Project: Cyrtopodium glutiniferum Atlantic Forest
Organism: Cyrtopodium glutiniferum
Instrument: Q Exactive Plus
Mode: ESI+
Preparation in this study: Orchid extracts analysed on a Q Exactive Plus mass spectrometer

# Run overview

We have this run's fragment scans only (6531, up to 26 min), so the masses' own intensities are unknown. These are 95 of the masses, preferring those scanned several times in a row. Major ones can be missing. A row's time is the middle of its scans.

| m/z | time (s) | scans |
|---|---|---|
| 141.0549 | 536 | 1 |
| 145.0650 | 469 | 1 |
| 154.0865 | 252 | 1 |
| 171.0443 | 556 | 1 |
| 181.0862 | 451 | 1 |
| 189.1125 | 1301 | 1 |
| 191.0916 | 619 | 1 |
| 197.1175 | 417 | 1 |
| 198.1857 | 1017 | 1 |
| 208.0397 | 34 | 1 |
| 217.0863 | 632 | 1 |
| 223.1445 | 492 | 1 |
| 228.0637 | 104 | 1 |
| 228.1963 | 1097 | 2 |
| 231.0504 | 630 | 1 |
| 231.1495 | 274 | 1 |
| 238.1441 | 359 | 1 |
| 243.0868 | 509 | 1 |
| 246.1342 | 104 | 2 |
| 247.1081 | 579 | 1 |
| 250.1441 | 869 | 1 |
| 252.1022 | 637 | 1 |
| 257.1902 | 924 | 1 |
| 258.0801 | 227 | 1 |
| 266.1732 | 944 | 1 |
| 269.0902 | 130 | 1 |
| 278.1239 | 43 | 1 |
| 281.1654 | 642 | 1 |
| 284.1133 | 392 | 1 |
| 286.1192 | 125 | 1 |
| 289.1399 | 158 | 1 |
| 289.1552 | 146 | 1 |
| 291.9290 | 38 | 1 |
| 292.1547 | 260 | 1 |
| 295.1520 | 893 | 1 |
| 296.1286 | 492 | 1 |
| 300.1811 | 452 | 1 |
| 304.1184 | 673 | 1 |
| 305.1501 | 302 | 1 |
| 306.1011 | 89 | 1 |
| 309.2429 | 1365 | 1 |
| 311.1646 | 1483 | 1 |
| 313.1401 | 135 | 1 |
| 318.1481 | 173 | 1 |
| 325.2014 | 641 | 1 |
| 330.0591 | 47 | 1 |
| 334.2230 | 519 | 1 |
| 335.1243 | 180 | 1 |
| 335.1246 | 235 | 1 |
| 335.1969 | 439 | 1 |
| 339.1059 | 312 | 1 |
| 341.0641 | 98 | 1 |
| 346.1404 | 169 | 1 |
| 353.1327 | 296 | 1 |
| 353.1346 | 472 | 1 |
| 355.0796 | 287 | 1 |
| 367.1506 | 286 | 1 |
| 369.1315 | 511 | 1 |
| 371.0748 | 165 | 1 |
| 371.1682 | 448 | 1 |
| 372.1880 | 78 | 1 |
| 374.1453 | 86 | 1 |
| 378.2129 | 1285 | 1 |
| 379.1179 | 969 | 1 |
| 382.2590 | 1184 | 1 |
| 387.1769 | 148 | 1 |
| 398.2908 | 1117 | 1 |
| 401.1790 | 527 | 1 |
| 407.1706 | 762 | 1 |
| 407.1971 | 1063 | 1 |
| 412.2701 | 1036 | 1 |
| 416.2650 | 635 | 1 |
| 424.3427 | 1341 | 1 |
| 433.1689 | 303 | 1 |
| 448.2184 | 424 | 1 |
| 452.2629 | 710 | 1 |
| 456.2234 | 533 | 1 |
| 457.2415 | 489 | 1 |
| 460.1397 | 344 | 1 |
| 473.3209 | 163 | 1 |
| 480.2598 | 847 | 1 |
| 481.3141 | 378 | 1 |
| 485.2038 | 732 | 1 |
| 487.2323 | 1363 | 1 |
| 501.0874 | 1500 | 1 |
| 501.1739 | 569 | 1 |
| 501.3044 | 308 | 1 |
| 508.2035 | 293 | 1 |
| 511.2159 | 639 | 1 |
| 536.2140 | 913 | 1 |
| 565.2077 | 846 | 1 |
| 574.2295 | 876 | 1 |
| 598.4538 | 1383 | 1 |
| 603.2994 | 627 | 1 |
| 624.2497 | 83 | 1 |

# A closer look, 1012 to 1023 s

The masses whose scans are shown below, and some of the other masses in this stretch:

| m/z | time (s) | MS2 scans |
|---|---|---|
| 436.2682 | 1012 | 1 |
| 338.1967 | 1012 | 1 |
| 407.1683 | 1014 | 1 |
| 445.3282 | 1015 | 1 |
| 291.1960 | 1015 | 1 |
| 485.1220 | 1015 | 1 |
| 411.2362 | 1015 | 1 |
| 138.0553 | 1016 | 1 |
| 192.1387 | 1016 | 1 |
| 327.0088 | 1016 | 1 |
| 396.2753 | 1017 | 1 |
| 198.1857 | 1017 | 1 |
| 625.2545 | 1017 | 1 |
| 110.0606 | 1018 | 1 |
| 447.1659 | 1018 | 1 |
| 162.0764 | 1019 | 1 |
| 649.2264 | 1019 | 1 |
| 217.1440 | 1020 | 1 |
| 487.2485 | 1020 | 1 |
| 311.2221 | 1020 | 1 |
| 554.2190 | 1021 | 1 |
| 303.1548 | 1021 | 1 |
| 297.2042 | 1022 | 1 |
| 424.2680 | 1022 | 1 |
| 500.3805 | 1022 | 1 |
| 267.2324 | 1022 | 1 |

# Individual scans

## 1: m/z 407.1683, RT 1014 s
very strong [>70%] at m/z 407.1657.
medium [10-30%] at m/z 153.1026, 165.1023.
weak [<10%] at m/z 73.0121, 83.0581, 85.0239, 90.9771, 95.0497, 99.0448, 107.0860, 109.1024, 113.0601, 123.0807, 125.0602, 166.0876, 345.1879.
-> Low-mass fragments fit 166.0876 C9H12NO2+, 153.1026 C8H13N2O+, 125.0602 C7H9O2+, 123.0807 C8H11O+, 113.0601 C6H9O2+, 107.0860 C8H11+, 99.0448 C5H7O2+, 95.0497 C6H7O+.

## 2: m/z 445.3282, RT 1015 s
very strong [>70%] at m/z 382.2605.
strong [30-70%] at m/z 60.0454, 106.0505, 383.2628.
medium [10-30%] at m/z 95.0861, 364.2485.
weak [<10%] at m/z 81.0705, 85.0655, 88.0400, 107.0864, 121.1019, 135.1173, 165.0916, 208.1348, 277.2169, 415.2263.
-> Best ion formula, uncertain: C23H45N2O6+.
Fragment ions: 60.0454 C2H6NO+ | 81.0705 C6H9+ | 85.0655 C5H9O+ | 95.0861 C7H11+ | 106.0505 C3H8NO3+ | 107.0864 C8H11+ | 121.1019 C9H13+ | 135.1173 C10H15+ | 165.0916 C10H13O2+ | 208.1348 C12H18NO2+ | 382.2605 C21H36NO5+

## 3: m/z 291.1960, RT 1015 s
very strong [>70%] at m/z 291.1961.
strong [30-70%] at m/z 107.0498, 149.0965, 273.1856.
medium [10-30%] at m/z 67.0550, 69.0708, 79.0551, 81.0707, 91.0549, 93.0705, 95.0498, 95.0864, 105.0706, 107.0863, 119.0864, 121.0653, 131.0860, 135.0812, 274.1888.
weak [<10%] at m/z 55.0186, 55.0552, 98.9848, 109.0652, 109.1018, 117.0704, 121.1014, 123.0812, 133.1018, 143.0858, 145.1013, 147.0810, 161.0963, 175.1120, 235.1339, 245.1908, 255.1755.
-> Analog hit: FA 18:4;O | [M+H]+ | delta -2.0157 | -H2. So [M+H]+ of C18H26O3. Suggests two fewer hydrogens (one more ring or double bond). The scaffold is a hypothesis.
Fragment ions: 55.0186 C3H3O+ | 55.0552 C4H7+ | 67.0550 C5H7+ | 69.0708 C5H9+ | 79.0551 C6H7+ | 81.0707 C6H9+ | 91.0549 C7H7+ | 93.0705 C7H9+ | 95.0498 C6H7O+ | 95.0864 C7H11+ | 105.0706 C8H9+ | 107.0498 C7H7O+ | 107.0863 C8H11+ | 109.0652 C7H9O+ | 109.1018 C8H13+ | 117.0704 C9H9+ | 119.0864 C9H11+ | 121.0653 C8H9O+ | 121.1014 C9H13+ | 123.0812 C8H11O+ | 131.0860 C10H11+ | 133.1018 C10H13+ | 135.0812 C9H11O+ | 143.0858 C11H11+ | 145.1013 C11H13+ | 147.0810 C10H11O+ | 149.0965 C10H13O+ | 161.0963 C11H13O+ | 175.1120 C12H15O+ | 255.1755 C18H23O+ | 273.1856 C18H25O2+ | 291.1961 C18H27O3+ (precursor)

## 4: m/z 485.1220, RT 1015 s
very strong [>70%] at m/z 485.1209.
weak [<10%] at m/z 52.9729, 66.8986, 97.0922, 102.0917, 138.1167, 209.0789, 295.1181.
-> Composition C23H26KO9+; not identified further. This ion alone may not settle the call.

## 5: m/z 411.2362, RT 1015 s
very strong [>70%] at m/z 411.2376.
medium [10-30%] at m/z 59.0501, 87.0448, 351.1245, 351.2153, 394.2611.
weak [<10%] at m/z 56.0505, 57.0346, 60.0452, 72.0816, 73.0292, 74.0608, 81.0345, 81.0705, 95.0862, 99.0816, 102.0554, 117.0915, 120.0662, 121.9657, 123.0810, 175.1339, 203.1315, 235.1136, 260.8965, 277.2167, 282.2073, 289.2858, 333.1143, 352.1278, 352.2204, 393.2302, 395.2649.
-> Ion C20H36NaO7+, likely [M+Na]+ of C20H36O7; structure open.
Fragment ions: 57.0346 C3H5O+ | 59.0501 C3H7O+ | 73.0292 C3H5O2+ | 81.0345 C5H5O+ | 81.0705 C6H9+ | 87.0448 C4H7O2+ | 95.0862 C7H11+ | 99.0816 C6H11O+ | 117.0915 C6H13O2+ | 123.0810 C8H11O+ | 175.1339 C9H19O3+ | 277.2167 C18H29O2+ | 351.2153 C18H32NaO5+ | 411.2376 C20H36NaO7+ (precursor)

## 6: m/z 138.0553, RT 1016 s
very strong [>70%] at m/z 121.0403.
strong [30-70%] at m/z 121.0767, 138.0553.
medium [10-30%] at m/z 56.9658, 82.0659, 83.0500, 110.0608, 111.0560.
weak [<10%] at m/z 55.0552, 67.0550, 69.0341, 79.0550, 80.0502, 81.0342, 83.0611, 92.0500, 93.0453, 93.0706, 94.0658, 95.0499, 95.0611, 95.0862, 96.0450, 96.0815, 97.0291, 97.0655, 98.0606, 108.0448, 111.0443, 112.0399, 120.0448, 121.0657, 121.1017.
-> Best ion formula, uncertain: C7H8NO2+. Much of the strong signal is not assigned to this ion.

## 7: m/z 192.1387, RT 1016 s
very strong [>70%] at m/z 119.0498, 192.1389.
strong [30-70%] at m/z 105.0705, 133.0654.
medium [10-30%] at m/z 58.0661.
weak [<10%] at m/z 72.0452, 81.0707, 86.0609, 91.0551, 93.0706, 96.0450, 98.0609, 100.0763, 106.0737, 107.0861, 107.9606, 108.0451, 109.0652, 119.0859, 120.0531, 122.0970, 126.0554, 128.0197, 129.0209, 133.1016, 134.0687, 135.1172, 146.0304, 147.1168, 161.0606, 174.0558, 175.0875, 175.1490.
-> Composition C12H18NO+; not identified further.
Fragment ions: 58.0661 C3H8N+ | 72.0452 C3H6NO+ | 86.0609 C4H8NO+ | 91.0551 C7H7+ | 96.0450 C5H6NO+ | 98.0609 C5H8NO+ | 100.0763 C5H10NO+ | 105.0705 C8H9+ | 108.0451 C6H6NO+ | 119.0498 C8H7O+ | 119.0859 C9H11+ | 122.0970 C8H12N+ | 133.0654 C9H9O+ | 133.1016 C10H13+ | 147.1168 C11H15+ | 192.1389 C12H18NO+ (precursor)

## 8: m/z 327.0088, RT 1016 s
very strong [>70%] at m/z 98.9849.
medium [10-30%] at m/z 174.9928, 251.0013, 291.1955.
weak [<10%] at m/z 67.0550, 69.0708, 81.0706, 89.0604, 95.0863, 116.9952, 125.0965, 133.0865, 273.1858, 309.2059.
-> Best ion formula, uncertain: C9H19Cl3O4P+.

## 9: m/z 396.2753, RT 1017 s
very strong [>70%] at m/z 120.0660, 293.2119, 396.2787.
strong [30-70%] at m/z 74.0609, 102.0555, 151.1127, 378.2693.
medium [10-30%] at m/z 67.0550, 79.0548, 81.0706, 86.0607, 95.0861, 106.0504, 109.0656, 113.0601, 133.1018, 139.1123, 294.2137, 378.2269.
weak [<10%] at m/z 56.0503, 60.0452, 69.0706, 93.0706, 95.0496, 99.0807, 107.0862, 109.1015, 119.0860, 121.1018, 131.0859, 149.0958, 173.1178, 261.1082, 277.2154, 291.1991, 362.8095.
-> Ion C22H38NO5+, likely [M+H]+ of C22H37NO5; structure open.
Fragment ions: 56.0503 C3H6N+ | 60.0452 C2H6NO+ | 67.0550 C5H7+ | 69.0706 C5H9+ | 74.0609 C3H8NO+ | 79.0548 C6H7+ | 81.0706 C6H9+ | 86.0607 C4H8NO+ | 93.0706 C7H9+ | 95.0496 C6H7O+ | 95.0861 C7H11+ | 99.0807 C6H11O+ | 102.0555 C4H8NO2+ | 106.0504 C3H8NO3+ | 107.0862 C8H11+ | 109.0656 C7H9O+ | 109.1015 C8H13+ | 113.0601 C6H9O2+ | 119.0860 C9H11+ | 120.0660 C4H10NO3+ | 121.1018 C9H13+ | 131.0859 C10H11+ | 133.1018 C10H13+ | 139.1123 C9H15O+ | 151.1127 C10H15O+ | 173.1178 C9H17O3+ | 293.2119 C18H29O3+ | 396.2787 C22H38NO5+ (precursor)

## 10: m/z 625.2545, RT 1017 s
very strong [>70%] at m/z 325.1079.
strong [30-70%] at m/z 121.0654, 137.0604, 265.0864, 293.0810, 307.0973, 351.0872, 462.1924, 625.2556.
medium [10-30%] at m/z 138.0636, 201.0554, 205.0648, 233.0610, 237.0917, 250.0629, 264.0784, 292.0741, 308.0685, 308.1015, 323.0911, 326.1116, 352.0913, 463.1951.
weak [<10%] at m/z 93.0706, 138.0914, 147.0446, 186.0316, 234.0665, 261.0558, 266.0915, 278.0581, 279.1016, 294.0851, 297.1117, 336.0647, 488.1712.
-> Tentatively Grossamide or its isomer, COc1cc(C2Oc3c(OC)cc(C=CC(=O)NCCc4ccc(O)cc4)cc3C2C(=O)NCCc2ccc(O)cc2)ccc1O (C36H36N2O8, [M+H]+).
Fragment ions: 121.0654 C8H9O+ | 137.0604 C8H9O2+ | 138.0914 C8H12NO+ | 201.0554 C12H9O3+ | 205.0648 C15H9O+ | 233.0610 C16H9O2+ | 237.0917 C16H13O2+ | 250.0629 C16H10O3+• | 265.0864 C17H13O3+ | 292.0741 C18H12O4+• | 307.0973 C19H15O4+ | 308.0685 C18H12O5+• | 325.1079 C19H17O5+ | 351.0872 C20H15O6+ | 462.1924 C27H28NO6+ | 625.2556 C36H37N2O8+ (precursor)
Possible structures for C36H36N2O8 [M+H]+ (probability): Grossamide or its isomer, COc1cc(C2Oc3c(OC)cc(C=CC(=O)NCCc4ccc(O)cc4)cc3C2C(=O)NCCc2ccc(O)cc2)ccc1O, p=53% | COc1cc(C=C(C(=O)NCCc2ccc(O)cc2)C(=Cc2ccc(O)c(OC)c2)C(=O)NCCc2ccc(O)cc2)ccc1O, p=3% | something else, p=44%

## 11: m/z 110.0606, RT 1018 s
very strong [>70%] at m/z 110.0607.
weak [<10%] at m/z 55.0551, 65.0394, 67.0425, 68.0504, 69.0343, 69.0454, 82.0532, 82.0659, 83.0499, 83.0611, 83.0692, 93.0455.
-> Composition C6H8NO+; not identified further.
Fragment ions: 55.0551 C4H7+ | 65.0394 C5H5+ | 68.0504 C4H6N+ | 69.0343 C4H5O+ | 82.0659 C5H8N+ | 83.0499 C5H7O+ | 110.0607 C6H8NO+ (precursor)

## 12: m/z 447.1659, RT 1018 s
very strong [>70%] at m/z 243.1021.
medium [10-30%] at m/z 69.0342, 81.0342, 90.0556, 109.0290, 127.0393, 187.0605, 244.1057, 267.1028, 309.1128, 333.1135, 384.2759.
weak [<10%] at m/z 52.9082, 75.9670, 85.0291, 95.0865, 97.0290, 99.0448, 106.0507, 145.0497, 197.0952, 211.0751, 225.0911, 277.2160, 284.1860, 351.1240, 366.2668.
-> Ion C23H27O9+, likely [M+H]+ of C23H26O9; structure open.
Fragment ions: 69.0342 C4H5O+ | 81.0342 C5H5O+ | 85.0291 C4H5O2+ | 97.0290 C5H5O2+ | 109.0290 C6H5O2+ | 127.0393 C6H7O3+ | 187.0605 C8H11O5+ | 243.1021 C15H15O3+ | 267.1028 C17H15O3+ | 309.1128 C19H17O4+ | 333.1135 C21H17O4+ | 351.1240 C21H19O5+

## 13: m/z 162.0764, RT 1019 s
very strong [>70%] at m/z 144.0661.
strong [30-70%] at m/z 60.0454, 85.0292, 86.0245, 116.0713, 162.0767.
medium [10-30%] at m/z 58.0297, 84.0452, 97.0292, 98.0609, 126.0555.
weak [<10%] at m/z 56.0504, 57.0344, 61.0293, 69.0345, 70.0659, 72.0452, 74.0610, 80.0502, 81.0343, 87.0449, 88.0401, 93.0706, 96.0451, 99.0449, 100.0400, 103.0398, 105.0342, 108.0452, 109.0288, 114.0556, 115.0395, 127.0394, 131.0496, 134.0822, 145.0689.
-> Composition C6H12NO4+; not identified further.
Fragment ions: 56.0504 C3H6N+ | 58.0297 C2H4NO+ | 60.0454 C2H6NO+ | 69.0345 C4H5O+ | 72.0452 C3H6NO+ | 80.0502 C5H6N+ | 81.0343 C5H5O+ | 84.0452 C4H6NO+ | 85.0292 C4H5O2+ | 86.0245 C3H4NO2+ | 97.0292 C5H5O2+ | 98.0609 C5H8NO+ | 99.0449 C5H7O2+ | 103.0398 C4H7O3+ | 116.0713 C5H10NO2+ | 126.0555 C6H8NO2+ | 127.0394 C6H7O3+ | 144.0661 C6H10NO3+ | 162.0767 C6H12NO4+ (precursor)
Possible structures (probability): 2-amino-3,4,5,6-tetrahydroxyhexanal, NC(C=O)C(O)C(O)C(O)CO as [M+H-H2O]+, p=11% | Glucosamine, NC1C(O)OC(CO)C(O)C1O as [M+H-H2O]+, p=5% | 3-amino-2,3-dideoxy-scyllo-inosose, NC1CC(=O)C(O)C(O)C1O as [M+H]+, p=3% | something else, p=81%

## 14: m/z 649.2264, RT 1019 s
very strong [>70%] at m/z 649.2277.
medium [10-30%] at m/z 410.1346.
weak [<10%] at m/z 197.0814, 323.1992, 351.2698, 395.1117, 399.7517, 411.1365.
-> Best ion formula, uncertain: C33H38NaO12+.
Fragment ions: 197.0814 C10H13O4+ | 323.1992 C20H28NaO2+ | 351.2698 C25H35O+ | 395.1117 C20H20NaO7+ | 410.1346 C21H23NaO7+• | 649.2277 C33H38NaO12+ (precursor)

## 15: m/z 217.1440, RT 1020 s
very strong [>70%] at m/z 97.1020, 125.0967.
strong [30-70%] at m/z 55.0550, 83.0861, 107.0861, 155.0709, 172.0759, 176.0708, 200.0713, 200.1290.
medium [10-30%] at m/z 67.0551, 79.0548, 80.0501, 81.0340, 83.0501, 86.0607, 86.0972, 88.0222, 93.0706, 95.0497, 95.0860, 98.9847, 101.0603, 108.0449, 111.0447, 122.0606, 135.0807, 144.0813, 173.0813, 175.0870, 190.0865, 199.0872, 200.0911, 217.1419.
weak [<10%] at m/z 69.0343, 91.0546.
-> Low-mass fragments fit 144.0813 C10H10N+, 125.0967 C8H13O+, 101.0603 C5H9O2+, 97.1020 C7H13+, 95.0860 C7H11+, 86.0972 C5H12N+, 83.0861 C6H11+, 80.0501 C5H6N+, 69.0343 C4H5O+.

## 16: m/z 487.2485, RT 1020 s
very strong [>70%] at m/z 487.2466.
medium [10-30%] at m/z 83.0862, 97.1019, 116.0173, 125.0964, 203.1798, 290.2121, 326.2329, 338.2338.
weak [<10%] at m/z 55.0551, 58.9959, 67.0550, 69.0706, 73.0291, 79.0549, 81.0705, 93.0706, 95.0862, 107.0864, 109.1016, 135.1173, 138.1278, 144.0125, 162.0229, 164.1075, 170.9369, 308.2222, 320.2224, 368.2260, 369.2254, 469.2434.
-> Low-mass fragments fit 164.1075 C10H14NO+, 135.1173 C10H15+, 125.0964 C8H13O+, 109.1016 C8H13+, 107.0864 C8H11+, 97.1019 C7H13+, 95.0862 C7H11+, 93.0706 C7H9+, 83.0862 C6H11+, 81.0705 C6H9+, 79.0549 C6H7+, 73.0291 C3H5O2+, 69.0706 C5H9+, 67.0550 C5H7+.

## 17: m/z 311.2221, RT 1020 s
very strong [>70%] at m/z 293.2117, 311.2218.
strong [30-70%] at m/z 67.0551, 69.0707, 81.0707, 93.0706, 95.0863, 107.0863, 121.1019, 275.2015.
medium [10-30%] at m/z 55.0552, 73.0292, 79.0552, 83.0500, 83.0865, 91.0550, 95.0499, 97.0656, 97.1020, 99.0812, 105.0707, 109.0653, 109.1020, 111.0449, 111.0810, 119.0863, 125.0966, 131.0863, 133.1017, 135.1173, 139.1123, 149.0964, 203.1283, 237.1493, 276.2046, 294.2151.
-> Composition C18H31O4+; not identified further.
Fragment ions: 55.0552 C4H7+ | 67.0551 C5H7+ | 69.0707 C5H9+ | 73.0292 C3H5O2+ | 79.0552 C6H7+ | 81.0707 C6H9+ | 83.0500 C5H7O+ | 83.0865 C6H11+ | 91.0550 C7H7+ | 93.0706 C7H9+ | 95.0499 C6H7O+ | 95.0863 C7H11+ | 97.0656 C6H9O+ | 97.1020 C7H13+ | 99.0812 C6H11O+ | 105.0707 C8H9+ | 107.0863 C8H11+ | 109.0653 C7H9O+ | 109.1020 C8H13+ | 111.0449 C6H7O2+ | 111.0810 C7H11O+ | 119.0863 C9H11+ | 121.1019 C9H13+ | 125.0966 C8H13O+ | 131.0863 C10H11+ | 133.1017 C10H13+ | 135.1173 C10H15+ | 139.1123 C9H15O+ | 149.0964 C10H13O+ | 203.1283 C10H19O4+ | 237.1493 C14H21O3+ | 275.2015 C18H27O2+ | 293.2117 C18H29O3+ | 311.2218 C18H31O4+ (precursor)

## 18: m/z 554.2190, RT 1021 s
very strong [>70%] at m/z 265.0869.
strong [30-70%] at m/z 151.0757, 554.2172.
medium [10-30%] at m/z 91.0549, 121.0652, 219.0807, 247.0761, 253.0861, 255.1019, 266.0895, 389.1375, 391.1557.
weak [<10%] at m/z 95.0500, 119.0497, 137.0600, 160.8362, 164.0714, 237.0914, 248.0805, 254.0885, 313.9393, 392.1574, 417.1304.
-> Low-mass fragments fit 121.0652 C8H9O+, 91.0549 C7H7+.

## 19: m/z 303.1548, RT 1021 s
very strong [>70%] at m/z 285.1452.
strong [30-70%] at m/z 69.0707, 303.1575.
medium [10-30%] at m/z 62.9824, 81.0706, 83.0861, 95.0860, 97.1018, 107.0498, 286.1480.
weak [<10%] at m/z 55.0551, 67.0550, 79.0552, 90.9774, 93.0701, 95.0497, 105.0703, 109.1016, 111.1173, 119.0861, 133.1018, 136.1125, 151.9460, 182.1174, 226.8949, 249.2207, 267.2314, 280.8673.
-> Precursor loses H2O to 285.1452. Candidate ion formulas, none certain: C13H23N2O6+, score 0.80. The first would be C13H22N2O6 as [M+H]+. If C13H23N2O6+: fragments: 285.1452 C13H21N2O5+, 136.1125 C9H14N+, 133.1018 C10H13+, 119.0861 C9H11+, 111.1173 C8H15+, 109.1016 C8H13+, 107.0498 C7H7O+, 105.0703 C8H9+, 97.1018 C7H13+, 95.0860 C7H11+, 95.0497 C6H7O+, 93.0701 C7H9+, 83.0861 C6H11+, 81.0706 C6H9+, 79.0552 C6H7+, 69.0707 C5H9+, 67.0550 C5H7+, 55.0551 C4H7+.

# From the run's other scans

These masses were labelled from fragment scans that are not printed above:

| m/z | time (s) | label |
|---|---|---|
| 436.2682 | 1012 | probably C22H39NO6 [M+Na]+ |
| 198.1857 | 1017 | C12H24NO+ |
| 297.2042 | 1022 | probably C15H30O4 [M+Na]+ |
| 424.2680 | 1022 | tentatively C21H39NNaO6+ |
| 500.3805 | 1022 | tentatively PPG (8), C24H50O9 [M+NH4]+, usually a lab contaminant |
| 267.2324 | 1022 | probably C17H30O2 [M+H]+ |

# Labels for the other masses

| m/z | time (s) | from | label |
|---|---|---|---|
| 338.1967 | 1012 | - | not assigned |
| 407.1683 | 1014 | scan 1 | not assigned |
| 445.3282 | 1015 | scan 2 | tentatively C23H45N2O6+ |
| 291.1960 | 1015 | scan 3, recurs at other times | probably C18H26O3 [M+H]+ (perhaps background, or a peak's tail) |
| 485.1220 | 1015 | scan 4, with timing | probably [M+K]+ of the molecule that gives 447.1659 (C23H26O9) |
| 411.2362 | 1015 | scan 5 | probably C20H36O7 [M+Na]+ |
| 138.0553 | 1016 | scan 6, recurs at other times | tentatively C7H8NO2+ (the spectrum may be mixed) (perhaps background, or a peak's tail) |
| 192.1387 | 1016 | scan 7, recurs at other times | C12H18NO+ (perhaps background, or a peak's tail) |
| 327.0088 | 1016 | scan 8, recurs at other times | tentatively C9H19Cl3O4P+ (perhaps background, or a peak's tail) |
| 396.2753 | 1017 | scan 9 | probably C22H37NO5 [M+H]+ |
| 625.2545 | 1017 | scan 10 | tentatively Grossamide or its isomer, C36H36N2O8 [M+H]+ |
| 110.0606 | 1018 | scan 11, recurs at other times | C6H8NO+ (perhaps background, or a peak's tail) |
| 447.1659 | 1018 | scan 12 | probably C23H26O9 [M+H]+ |
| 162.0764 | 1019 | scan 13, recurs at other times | C6H12NO4+ (perhaps background, or a peak's tail) |
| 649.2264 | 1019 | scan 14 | tentatively C33H38NaO12+ |
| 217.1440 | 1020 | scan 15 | not assigned |
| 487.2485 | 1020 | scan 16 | not assigned |
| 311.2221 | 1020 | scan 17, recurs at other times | C18H31O4+ (perhaps background, or a peak's tail) |
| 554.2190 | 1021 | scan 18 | not assigned |
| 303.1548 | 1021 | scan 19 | not assigned |

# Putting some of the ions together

- At 1018 s, 2 masses probably come from one molecule, C23H26O9: 447.1659 [M+H]+ and 485.1220 [M+K]+.